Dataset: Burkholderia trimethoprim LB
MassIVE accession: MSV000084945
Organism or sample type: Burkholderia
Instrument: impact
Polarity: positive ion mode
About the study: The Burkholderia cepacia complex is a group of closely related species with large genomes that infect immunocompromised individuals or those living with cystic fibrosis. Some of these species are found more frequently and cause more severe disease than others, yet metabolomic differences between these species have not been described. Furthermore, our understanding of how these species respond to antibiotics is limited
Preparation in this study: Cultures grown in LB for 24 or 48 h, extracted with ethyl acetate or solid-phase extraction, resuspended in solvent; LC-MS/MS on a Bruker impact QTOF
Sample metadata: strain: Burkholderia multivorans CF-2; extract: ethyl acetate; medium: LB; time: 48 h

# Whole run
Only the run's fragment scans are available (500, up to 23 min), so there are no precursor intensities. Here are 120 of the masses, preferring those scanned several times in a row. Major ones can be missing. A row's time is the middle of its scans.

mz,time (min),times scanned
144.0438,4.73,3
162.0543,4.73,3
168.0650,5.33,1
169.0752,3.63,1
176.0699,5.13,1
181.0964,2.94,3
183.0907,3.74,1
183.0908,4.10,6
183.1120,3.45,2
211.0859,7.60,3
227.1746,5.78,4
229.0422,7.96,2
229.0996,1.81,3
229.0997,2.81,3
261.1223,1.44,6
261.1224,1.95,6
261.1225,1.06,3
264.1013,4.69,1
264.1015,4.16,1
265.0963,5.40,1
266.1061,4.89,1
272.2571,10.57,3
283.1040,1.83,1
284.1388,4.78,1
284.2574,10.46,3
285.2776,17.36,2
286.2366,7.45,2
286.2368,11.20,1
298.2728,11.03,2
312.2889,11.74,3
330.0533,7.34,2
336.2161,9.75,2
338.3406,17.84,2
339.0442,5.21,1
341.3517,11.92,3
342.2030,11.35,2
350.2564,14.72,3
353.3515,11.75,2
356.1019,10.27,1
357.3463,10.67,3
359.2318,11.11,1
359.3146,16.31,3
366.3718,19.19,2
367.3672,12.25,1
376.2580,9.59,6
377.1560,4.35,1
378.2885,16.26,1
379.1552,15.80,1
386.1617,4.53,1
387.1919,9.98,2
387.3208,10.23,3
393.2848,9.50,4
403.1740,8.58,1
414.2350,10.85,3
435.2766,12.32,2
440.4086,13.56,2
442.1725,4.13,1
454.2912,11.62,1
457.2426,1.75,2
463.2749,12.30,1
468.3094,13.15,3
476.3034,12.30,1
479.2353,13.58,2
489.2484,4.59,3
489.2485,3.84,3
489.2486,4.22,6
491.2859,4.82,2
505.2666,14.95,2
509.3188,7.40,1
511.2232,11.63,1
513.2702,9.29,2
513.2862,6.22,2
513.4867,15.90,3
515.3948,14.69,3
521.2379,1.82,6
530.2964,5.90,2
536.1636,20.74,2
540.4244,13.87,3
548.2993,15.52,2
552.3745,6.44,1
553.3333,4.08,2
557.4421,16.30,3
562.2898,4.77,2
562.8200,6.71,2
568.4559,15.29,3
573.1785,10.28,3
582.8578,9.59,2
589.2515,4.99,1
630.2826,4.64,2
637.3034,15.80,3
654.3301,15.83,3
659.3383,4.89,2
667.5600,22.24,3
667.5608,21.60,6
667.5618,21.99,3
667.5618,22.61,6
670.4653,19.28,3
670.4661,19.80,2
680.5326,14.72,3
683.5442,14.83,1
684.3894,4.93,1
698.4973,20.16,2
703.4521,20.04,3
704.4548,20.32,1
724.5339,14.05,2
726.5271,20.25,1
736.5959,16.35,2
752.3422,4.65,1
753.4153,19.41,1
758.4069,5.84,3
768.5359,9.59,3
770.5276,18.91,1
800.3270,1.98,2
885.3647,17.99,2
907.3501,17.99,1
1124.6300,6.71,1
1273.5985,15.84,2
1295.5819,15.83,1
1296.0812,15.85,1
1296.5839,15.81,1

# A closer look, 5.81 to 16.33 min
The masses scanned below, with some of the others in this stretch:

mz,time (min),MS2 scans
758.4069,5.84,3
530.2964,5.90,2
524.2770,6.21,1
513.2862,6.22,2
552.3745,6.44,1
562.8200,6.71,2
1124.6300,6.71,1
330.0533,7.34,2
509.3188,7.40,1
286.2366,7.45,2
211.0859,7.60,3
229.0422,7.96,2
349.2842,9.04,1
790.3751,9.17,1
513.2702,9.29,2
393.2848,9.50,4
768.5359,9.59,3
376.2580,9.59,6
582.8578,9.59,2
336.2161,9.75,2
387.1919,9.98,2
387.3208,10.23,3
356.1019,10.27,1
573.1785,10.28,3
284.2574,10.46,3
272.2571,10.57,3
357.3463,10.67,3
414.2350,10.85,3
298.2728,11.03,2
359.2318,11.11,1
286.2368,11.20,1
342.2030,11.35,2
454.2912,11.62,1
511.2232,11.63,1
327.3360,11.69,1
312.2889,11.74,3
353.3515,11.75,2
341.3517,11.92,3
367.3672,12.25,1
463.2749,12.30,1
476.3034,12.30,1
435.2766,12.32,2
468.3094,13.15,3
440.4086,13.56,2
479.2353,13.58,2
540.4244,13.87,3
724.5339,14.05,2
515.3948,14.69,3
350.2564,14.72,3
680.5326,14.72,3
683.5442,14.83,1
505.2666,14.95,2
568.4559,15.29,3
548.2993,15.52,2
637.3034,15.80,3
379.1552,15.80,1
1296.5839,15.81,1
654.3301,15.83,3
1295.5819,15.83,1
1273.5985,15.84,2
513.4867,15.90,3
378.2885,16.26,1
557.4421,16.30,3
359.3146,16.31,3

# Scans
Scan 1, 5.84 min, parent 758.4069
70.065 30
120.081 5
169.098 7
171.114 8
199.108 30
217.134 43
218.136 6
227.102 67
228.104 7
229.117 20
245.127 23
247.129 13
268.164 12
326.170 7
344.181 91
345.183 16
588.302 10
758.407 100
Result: Ion C37H56N7O10+, likely [M+H]+ of C37H55N7O10; structure open. Class: Carboxylic acids and derivatives.
Chance of each structure for C37H55N7O10 [M+H]+: CC(NC(=O)C(N)C(C)C)C(=O)N1CCCC1C(=O)NC(Cc1ccccc1)C(=O)N1CCCC1C(=O)NC(CCC(=O)O)C(=O)NC(C(=O)O)C(C)C (in silico) 0.22 | other 0.78
Peak formulas, by exact mass: 70.065 C4H8N+ | 120.081 C8H10N+ | 169.098 C8H13N2O2+ | 199.108 C9H15N2O3+ | 217.134 C13H17N2O+ | 227.102 C10H15N2O4+ | 229.117 C10H17N2O4+ | 245.127 C14H17N2O2+ | 268.164 C11H20N6O2+• | 326.170 C15H24N3O5+ | 588.302 C29H42N5O8+ | 758.407 C37H56N7O10+ (precursor)

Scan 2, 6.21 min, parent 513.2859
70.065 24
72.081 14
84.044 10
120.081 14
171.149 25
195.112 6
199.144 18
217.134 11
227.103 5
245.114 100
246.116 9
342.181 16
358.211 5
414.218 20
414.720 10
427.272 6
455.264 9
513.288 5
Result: Small ions: 171.149 C9H19N2O+, 84.044 C4H6NO+, 72.081 C4H10N+, 70.065 C4H8N+. No formula scored well. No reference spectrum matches.

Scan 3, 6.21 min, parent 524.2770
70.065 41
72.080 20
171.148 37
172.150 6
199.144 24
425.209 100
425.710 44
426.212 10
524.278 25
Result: Small ions: 72.080 C4H10N+, 70.065 C4H8N+. No formula scored well. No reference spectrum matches.

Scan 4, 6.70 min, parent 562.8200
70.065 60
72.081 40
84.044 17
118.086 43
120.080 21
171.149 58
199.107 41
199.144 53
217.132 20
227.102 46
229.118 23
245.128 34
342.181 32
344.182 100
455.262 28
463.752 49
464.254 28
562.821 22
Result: Small ions: 171.149 C9H19N2O+, 120.080 C8H10N+, 118.086 C5H12NO2+, 84.044 C4H6NO+, 72.081 C4H10N+, 70.065 C4H8N+. No formula scored well. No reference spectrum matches.

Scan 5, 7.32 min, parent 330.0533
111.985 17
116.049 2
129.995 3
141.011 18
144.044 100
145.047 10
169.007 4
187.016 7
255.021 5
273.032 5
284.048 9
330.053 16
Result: Likely Indolokine A3, O=C(O)CNC(=O)c1csc(C(=O)c2c[nH]c3ccccc23)n1 (C15H11N3O4S, [M+H]+). Class: Carboxylic acids and derivatives.
Chance of each structure for C15H11N3O4S [M+H]+: Indolokine A3, O=C(O)CNC(=O)c1csc(C(=O)c2c[nH]c3ccccc23)n1 0.79 | other 0.21
Peak formulas, by exact mass: 111.985 C4H2NOS+ | 141.011 C5H5N2OS+ | 144.044 C9H6NO+ (piece *C(=O)c1c[nH]c2ccccc12) | 255.021 C13H7N2O2S+ (piece *C(=O)c1csc(C(=O)c2c[nH]c3ccccc23)n1) | 273.032 C13H9N2O3S+ loss of C2H3NO | 284.048 C14H10N3O2S+ loss of CH2O2 | 330.053 C15H12N3O4S+ (precursor)

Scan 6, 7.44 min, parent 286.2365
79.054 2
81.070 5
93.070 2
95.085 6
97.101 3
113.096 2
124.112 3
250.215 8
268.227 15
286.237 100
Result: Ion C16H32NO3+, likely [M+H]+ of C16H31NO3; structure open.
Peak formulas, by exact mass: 79.054 C6H7+ | 81.070 C6H9+ | 93.070 C7H9+ | 95.085 C7H11+ | 97.101 C7H13+ | 113.096 C7H13O+ | 124.112 C8H14N+ | 268.227 C16H30NO2+ loss of H2O | 286.237 C16H32NO3+ (precursor)

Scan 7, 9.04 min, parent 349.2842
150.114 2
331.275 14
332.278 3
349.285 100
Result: Ion C21H37N2O2+, likely [M+H]+ of C21H36N2O2; structure open.
Peak formulas, by exact mass: 331.275 C21H35N2O+ loss of H2O | 349.285 C21H37N2O2+ (precursor)

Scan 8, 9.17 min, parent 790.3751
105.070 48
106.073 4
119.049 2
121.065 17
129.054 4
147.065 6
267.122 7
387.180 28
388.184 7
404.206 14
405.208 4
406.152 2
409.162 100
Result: Small ions: 147.065 C6H11O4+, 121.065 C8H9O+, 105.070 C8H9+. No formula scored well. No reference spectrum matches.

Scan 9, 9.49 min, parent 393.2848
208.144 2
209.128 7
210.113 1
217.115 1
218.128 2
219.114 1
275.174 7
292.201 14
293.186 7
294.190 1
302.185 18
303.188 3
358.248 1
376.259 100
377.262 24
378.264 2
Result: [M+NH4]+ of C21H33N3O3; best candidate, uncertain: CC(C)(C)C(=O)Nc1cc(NC(=O)C(C)(C)C)cc(NC(=O)C(C)(C)C)c1. Class: Benzene and substituted derivatives.
Chance of each structure for C21H33N3O3 [M+NH4]+: CC(C)(C)C(=O)Nc1cc(NC(=O)C(C)(C)C)cc(NC(=O)C(C)(C)C)c1 0.67 | N-[3,5-bis(2-methylbutanoylamino)phenyl]-2-methylbutanamide, CCC(C)C(=O)Nc1cc(NC(=O)C(C)CC)cc(NC(=O)C(C)CC)c1 0.05 | other 0.28
Peak formulas, by exact mass: 209.128 C11H17N2O2+ | 275.174 C16H23N2O2+ | 292.201 C16H26N3O2+ | 293.186 C16H25N2O3+ | 376.259 C21H34N3O3+ loss of NH3

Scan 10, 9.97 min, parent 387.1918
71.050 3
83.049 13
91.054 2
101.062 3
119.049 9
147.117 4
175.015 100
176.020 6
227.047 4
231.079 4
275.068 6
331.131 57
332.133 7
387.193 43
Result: Ion formula probably C19H32O6P+.
Chance of each structure for C19H31O6P [M+H]+: CC(C)(C)c1ccc(OP2(=O)OCC(CO)(CO)CO2)c(C(C)(C)C)c1 (in silico) 0.18 | other 0.82
Peak formulas, by exact mass: 83.049 C5H7O+ | 119.049 C8H7O+ | 175.015 C6H8O4P+ | 227.047 C10H12O4P+ | 331.131 C15H24O6P+ loss of C4H8 | 387.193 C19H32O6P+ (precursor)

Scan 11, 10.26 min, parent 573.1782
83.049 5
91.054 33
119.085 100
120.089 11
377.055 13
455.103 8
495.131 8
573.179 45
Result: Small ions: 119.085 C9H11+, 91.054 C7H7+. Formula candidates: C19H34N4O14P+ 0.09. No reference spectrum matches.

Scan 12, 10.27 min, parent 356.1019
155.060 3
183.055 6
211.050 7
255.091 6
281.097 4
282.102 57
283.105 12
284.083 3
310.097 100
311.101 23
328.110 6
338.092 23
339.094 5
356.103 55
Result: Ion C21H14N3O3+, likely [M+H]+ of C21H13N3O3; structure open.
Chance of each structure for C21H13N3O3 [M+H]+: Pityriacitrin B, O=C(O)c1cc2c([nH]c3ccccc32)c(C(=O)c2c[nH]c3ccccc23)n1 0.43 | O=C(O)c1cc2c([nH]c3ccccc32)c(=O)c(-c2c[nH]c3ccccc23)n1 0.10 | other 0.47
Peak formulas, by exact mass: 183.055 C11H7N2O+ | 211.050 C12H7N2O2+ | 255.091 C18H11N2+ | 282.102 C19H12N3+ loss of C2H2O3 | 310.097 C20H12N3O+ loss of CH2O2 | 338.092 C21H12N3O2+ loss of H2O | 356.103 C21H14N3O3+ (precursor)

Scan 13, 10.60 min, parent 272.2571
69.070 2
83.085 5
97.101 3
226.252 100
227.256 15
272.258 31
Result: Tentatively 2-aminohexadecanoic acid, CCCCCCCCCCCCCCC(N)C(=O)O or a related isomer (C16H33NO2, [M+H]+). Class: Carboxylic acids and derivatives.
Peak formulas, by exact mass: 83.085 C6H11+ | 226.252 C15H32N+ loss of CH2O2 | 272.258 C16H34NO2+ (precursor)

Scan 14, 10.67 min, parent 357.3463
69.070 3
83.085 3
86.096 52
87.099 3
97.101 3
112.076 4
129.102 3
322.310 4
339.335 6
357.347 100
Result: Level 3: related to the [M+H]+ ion of 3-hydroxylauroyl cadaverine, CCCCCCCCCC(O)CC(=O)NCCCCCN, with +C4H8 (+56.0626 Da). (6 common, 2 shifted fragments) Formula C21H44N2O2, [M+H]+. Suggests C4H8 more (longer chain). The formula is firmer than the structure.
Peak formulas, by exact mass: 69.070 C5H9+ | 83.085 C6H11+ | 86.096 C5H12N+ | 97.101 C7H13+ | 112.076 C6H10NO+ | 129.102 C6H13N2O+ | 322.310 C21H40NO+ loss of H2O + NH3 | 357.347 C21H45N2O2+ (precursor)

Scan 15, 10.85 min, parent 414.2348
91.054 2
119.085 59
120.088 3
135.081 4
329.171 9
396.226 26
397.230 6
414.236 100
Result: Small ions: 135.081 C9H11O+, 119.085 C9H11+. Formula candidates: C21H33N3NaO4+ 0.32; C22H41BrNO+ 0.15. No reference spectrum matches.

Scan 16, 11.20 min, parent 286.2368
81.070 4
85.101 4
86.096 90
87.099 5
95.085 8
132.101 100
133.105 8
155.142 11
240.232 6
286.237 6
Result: Tentatively 2-(decanoylamino)hexanoic acid, CCCCCCCCCC(=O)NC(CCCC)C(=O)O or a related isomer (C16H31NO3, [M+H]+). Class: Carboxylic acids and derivatives.
Peak formulas, by exact mass: 81.070 C6H9+ | 85.101 C6H13+ | 86.096 C5H12N+ | 95.085 C7H11+ | 132.101 C6H14NO2+ | 155.142 C10H19O+ | 240.232 C15H30NO+ loss of CH2O2 | 286.237 C16H32NO3+ (precursor)

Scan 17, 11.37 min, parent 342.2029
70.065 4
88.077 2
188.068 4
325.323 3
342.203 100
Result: [M+Na]+ of C19H29NO3; best candidate, uncertain: Phe-C10:0, CCCCCCCCCC(=O)NC(Cc1ccccc1)C(=O)O.
Chance of each structure for C19H29NO3 [M+Na]+: Phe-C10:0, CCCCCCCCCC(=O)NC(Cc1ccccc1)C(=O)O 0.50 | other 0.50
Peak formulas, by exact mass: 70.065 C4H8N+ | 188.068 C9H11NNaO2+ | 342.203 C19H29NNaO3+ (precursor)

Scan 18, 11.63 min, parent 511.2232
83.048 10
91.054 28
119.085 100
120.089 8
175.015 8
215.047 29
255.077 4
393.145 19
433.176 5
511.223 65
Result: Ion formula probably C29H36O6P+.
Chance of each structure for C29H35O6P [M+H]+: CC(C)(c1ccccc1)c1ccc(OP2(=O)OCC(CO)(CO)CO2)c(C(C)(C)c2ccccc2)c1 (in silico) 0.10 | other 0.90
Peak formulas, by exact mass: 83.048 C5H7O+ | 91.054 C7H7+ | 119.085 C9H11+ | 175.015 C6H8O4P+ | 215.047 C9H12O4P+ | 255.077 C12H16O4P+ | 393.145 C20H26O6P+ | 433.176 C23H30O6P+ loss of C6H6 | 511.223 C29H36O6P+ (precursor)

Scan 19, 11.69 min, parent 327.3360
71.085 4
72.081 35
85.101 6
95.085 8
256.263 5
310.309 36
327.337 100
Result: Level 2: palmitoylputrescine | C20H42N2O | [M+H]+ | CCCCCCCCCCCCCCCC(=O)NCCCCN Chain, branch and double-bond positions are not determined. Compound class: Lipids and lipid-like molecules > Fatty Acyls.
Peak formulas, by exact mass: 71.085 C5H11+ | 72.081 C4H10N+ | 85.101 C6H13+ | 95.085 C7H11+ | 256.263 C16H34NO+ loss of C4H9N | 310.309 C20H40NO+ loss of NH3 | 327.337 C20H43N2O+ (precursor)

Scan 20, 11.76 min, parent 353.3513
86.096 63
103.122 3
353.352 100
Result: Ion formula C22H45N2O+; adduct and structure open.
Peak formulas, by exact mass: 86.096 C5H12N+ | 103.122 C5H15N2+ | 353.352 C22H45N2O+ (precursor)

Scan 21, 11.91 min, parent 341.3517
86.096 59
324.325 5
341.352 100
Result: Ion C21H45N2O+, likely [M+H]+ of C21H44N2O; structure open. Class: Fatty Acyls.
Chance of each structure for C21H44N2O [M+H]+: N-(5-aminopentyl)hexadecanamide, CCCCCCCCCCCCCCCC(=O)NCCCCCN (in silico) 0.11 | other 0.89
Peak formulas, by exact mass: 86.096 C5H12N+ | 324.325 C21H42NO+ loss of NH3 | 341.352 C21H45N2O+ (precursor)

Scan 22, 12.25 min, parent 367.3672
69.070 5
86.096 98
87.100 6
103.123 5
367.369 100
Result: Ion formula C23H47N2O+; adduct and structure open.
Peak formulas, by exact mass: 69.070 C5H9+ | 86.096 C5H12N+ | 103.123 C5H15N2+ | 367.369 C23H47N2O+ (precursor)

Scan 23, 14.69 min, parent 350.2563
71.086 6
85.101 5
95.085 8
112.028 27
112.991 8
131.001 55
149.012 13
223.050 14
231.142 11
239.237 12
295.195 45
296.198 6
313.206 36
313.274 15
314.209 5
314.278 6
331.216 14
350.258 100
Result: Small ions: 95.085 C7H11+, 85.101 C6H13+, 71.086 C5H11+. No formula scored well. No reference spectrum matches.

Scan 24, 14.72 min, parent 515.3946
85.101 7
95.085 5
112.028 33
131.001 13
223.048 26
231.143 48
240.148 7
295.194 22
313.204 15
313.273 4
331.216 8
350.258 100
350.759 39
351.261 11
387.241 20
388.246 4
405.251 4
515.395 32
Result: Small ions: 95.085 C7H11+, 85.101 C6H13+. No formula scored well. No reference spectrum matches.

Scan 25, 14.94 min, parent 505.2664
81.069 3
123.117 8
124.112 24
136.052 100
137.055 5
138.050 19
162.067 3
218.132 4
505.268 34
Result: Small ions: 124.112 C8H14N+, 123.117 C9H15+. No formula scored well. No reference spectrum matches.

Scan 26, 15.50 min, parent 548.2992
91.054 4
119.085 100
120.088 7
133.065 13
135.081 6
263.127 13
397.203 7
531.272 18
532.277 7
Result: The ion is best explained as C33H42NO6+.
Peak formulas, by exact mass: 119.085 C9H11+ | 133.065 C9H9O+ | 135.081 C9H11O+ | 263.127 C15H19O4+ | 531.272 C33H39O6+ loss of NH3

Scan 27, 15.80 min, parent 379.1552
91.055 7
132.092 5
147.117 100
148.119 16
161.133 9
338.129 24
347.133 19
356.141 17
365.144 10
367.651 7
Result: Small ions: 147.117 C11H15+, 91.055 C7H7+. No formula scored well. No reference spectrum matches.

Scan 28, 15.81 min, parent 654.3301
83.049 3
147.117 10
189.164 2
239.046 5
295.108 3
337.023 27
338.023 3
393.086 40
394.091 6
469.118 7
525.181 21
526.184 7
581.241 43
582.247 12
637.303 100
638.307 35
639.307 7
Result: Ion formula probably C33H54NO8P2+. The call may need more than this one scan.
Chance of each structure for C33H50O8P2 [M+NH4]+: CC(C)(C)c1ccc(OP2(=O)OCC3(CO2)COP(=O)(Oc2ccc(C(C)(C)C)cc2C(C)(C)C)OC3)c(C(C)(C)C)c1 0.30 | other 0.70
Peak formulas, by exact mass: 147.117 C11H15+ | 239.046 C11H12O4P+ | 337.023 C11H15O8P2+ | 393.086 C15H23O8P2+ | 469.118 C21H27O8P2+ | 525.181 C25H35O8P2+ | 581.241 C29H43O8P2+ loss of C4H11N | 637.303 C33H51O8P2+ loss of NH3

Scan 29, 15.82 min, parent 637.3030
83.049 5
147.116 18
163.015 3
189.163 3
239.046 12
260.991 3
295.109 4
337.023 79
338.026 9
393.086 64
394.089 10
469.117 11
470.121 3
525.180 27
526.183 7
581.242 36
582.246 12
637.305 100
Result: Ion formula probably C33H51O8P2+.
Chance of each structure for C33H50O8P2 [M+H]+: CC(C)(C)c1ccc(OP2(=O)OCC3(CO2)COP(=O)(Oc2ccc(C(C)(C)C)cc2C(C)(C)C)OC3)c(C(C)(C)C)c1 0.47 | other 0.53
Peak formulas, by exact mass: 83.049 C5H7O+ | 147.116 C11H15+ | 163.015 C5H8O4P+ | 239.046 C11H12O4P+ | 295.109 C15H20O4P+ | 337.023 C11H15O8P2+ | 393.086 C15H23O8P2+ | 469.117 C21H27O8P2+ | 525.180 C25H35O8P2+ | 581.242 C29H43O8P2+ loss of C4H8 | 637.305 C33H51O8P2+ (precursor)

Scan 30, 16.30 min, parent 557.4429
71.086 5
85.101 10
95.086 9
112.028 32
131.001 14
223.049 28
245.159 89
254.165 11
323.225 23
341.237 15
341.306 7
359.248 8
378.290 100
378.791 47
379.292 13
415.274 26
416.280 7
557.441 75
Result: Small ions: 95.086 C7H11+, 85.101 C6H13+. No formula scored well. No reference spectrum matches.

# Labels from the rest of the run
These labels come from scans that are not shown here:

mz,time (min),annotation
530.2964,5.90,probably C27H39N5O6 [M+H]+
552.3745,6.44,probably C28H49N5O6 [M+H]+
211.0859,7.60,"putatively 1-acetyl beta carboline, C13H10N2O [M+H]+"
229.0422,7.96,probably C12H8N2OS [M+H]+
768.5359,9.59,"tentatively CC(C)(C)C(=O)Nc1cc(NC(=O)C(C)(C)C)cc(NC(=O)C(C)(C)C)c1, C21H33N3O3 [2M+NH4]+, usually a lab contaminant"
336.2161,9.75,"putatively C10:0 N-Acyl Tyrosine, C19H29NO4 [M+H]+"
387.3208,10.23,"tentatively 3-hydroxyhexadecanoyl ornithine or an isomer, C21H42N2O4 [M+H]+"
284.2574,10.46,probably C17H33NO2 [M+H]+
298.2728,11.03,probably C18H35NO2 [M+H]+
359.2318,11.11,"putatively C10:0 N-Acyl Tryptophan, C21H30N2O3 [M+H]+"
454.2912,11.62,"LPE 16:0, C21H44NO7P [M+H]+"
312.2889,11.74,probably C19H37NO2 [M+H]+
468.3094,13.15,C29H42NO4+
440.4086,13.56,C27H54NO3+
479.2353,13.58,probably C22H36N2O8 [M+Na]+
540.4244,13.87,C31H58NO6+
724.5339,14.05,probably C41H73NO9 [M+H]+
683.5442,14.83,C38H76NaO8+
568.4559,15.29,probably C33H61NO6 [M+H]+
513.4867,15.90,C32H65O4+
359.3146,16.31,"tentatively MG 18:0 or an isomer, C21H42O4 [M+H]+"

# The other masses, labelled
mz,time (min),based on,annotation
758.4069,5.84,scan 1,probably C37H55N7O10 [M+H]+
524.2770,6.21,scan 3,not assigned
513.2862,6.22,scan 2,not assigned
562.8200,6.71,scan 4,not assigned
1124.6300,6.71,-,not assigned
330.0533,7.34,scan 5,"likely Indolokine A3, C15H11N3O4S [M+H]+"
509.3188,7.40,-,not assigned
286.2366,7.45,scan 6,probably C16H31NO3 [M+H]+
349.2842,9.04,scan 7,probably C21H36N2O2 [M+H]+
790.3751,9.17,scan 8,not assigned
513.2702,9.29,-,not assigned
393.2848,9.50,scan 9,"tentatively CC(C)(C)C(=O)Nc1cc(NC(=O)C(C)(C)C)cc(NC(=O)C(C)(C)C)c1, C21H33N3O3 [M+NH4]+, usually a lab contaminant"
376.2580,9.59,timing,"probably [M+H]+ of the molecule that gives 768.5359 (C21H33N3O3), usually a lab contaminant"
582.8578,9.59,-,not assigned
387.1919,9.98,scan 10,tentatively C19H32O6P+
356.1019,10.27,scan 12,probably C21H13N3O3 [M+H]+
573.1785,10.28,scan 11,not assigned
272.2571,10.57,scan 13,"tentatively 2-aminohexadecanoic acid or an isomer, C16H33NO2 [M+H]+"
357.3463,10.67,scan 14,probably C21H44N2O2 [M+H]+
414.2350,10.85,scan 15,not assigned
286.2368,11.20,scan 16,"tentatively 2-(decanoylamino)hexanoic acid or an isomer, C16H31NO3 [M+H]+"
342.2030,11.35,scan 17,"tentatively Phe-C10:0, C19H29NO3 [M+Na]+"
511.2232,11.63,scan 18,tentatively C29H36O6P+
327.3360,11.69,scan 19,"putatively palmitoylputrescine or an isomer, C20H42N2O [M+H]+"
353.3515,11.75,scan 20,C22H45N2O+
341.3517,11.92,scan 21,probably C21H44N2O [M+H]+
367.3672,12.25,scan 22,C23H47N2O+
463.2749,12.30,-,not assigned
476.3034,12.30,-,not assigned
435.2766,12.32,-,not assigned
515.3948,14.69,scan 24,not assigned
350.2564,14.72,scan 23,not assigned
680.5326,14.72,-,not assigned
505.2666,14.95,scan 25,not assigned
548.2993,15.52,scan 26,C33H42NO6+
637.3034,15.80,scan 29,tentatively C33H51O8P2+
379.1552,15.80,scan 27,not assigned
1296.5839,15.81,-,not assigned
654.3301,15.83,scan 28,tentatively C33H54NO8P2+
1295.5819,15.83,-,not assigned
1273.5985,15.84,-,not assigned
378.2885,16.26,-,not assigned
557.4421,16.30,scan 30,not assigned

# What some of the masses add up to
- At 9.59 min, 2 masses probably come from one molecule, tentatively CC(C)(C)C(=O)Nc1cc(NC(=O)C(C)(C)C)cc(NC(=O)C(C)(C)C)c1 (C21H33N3O3), usually a lab contaminant: 768.5359 [2M+NH4]+ and 376.2580 [M+H]+.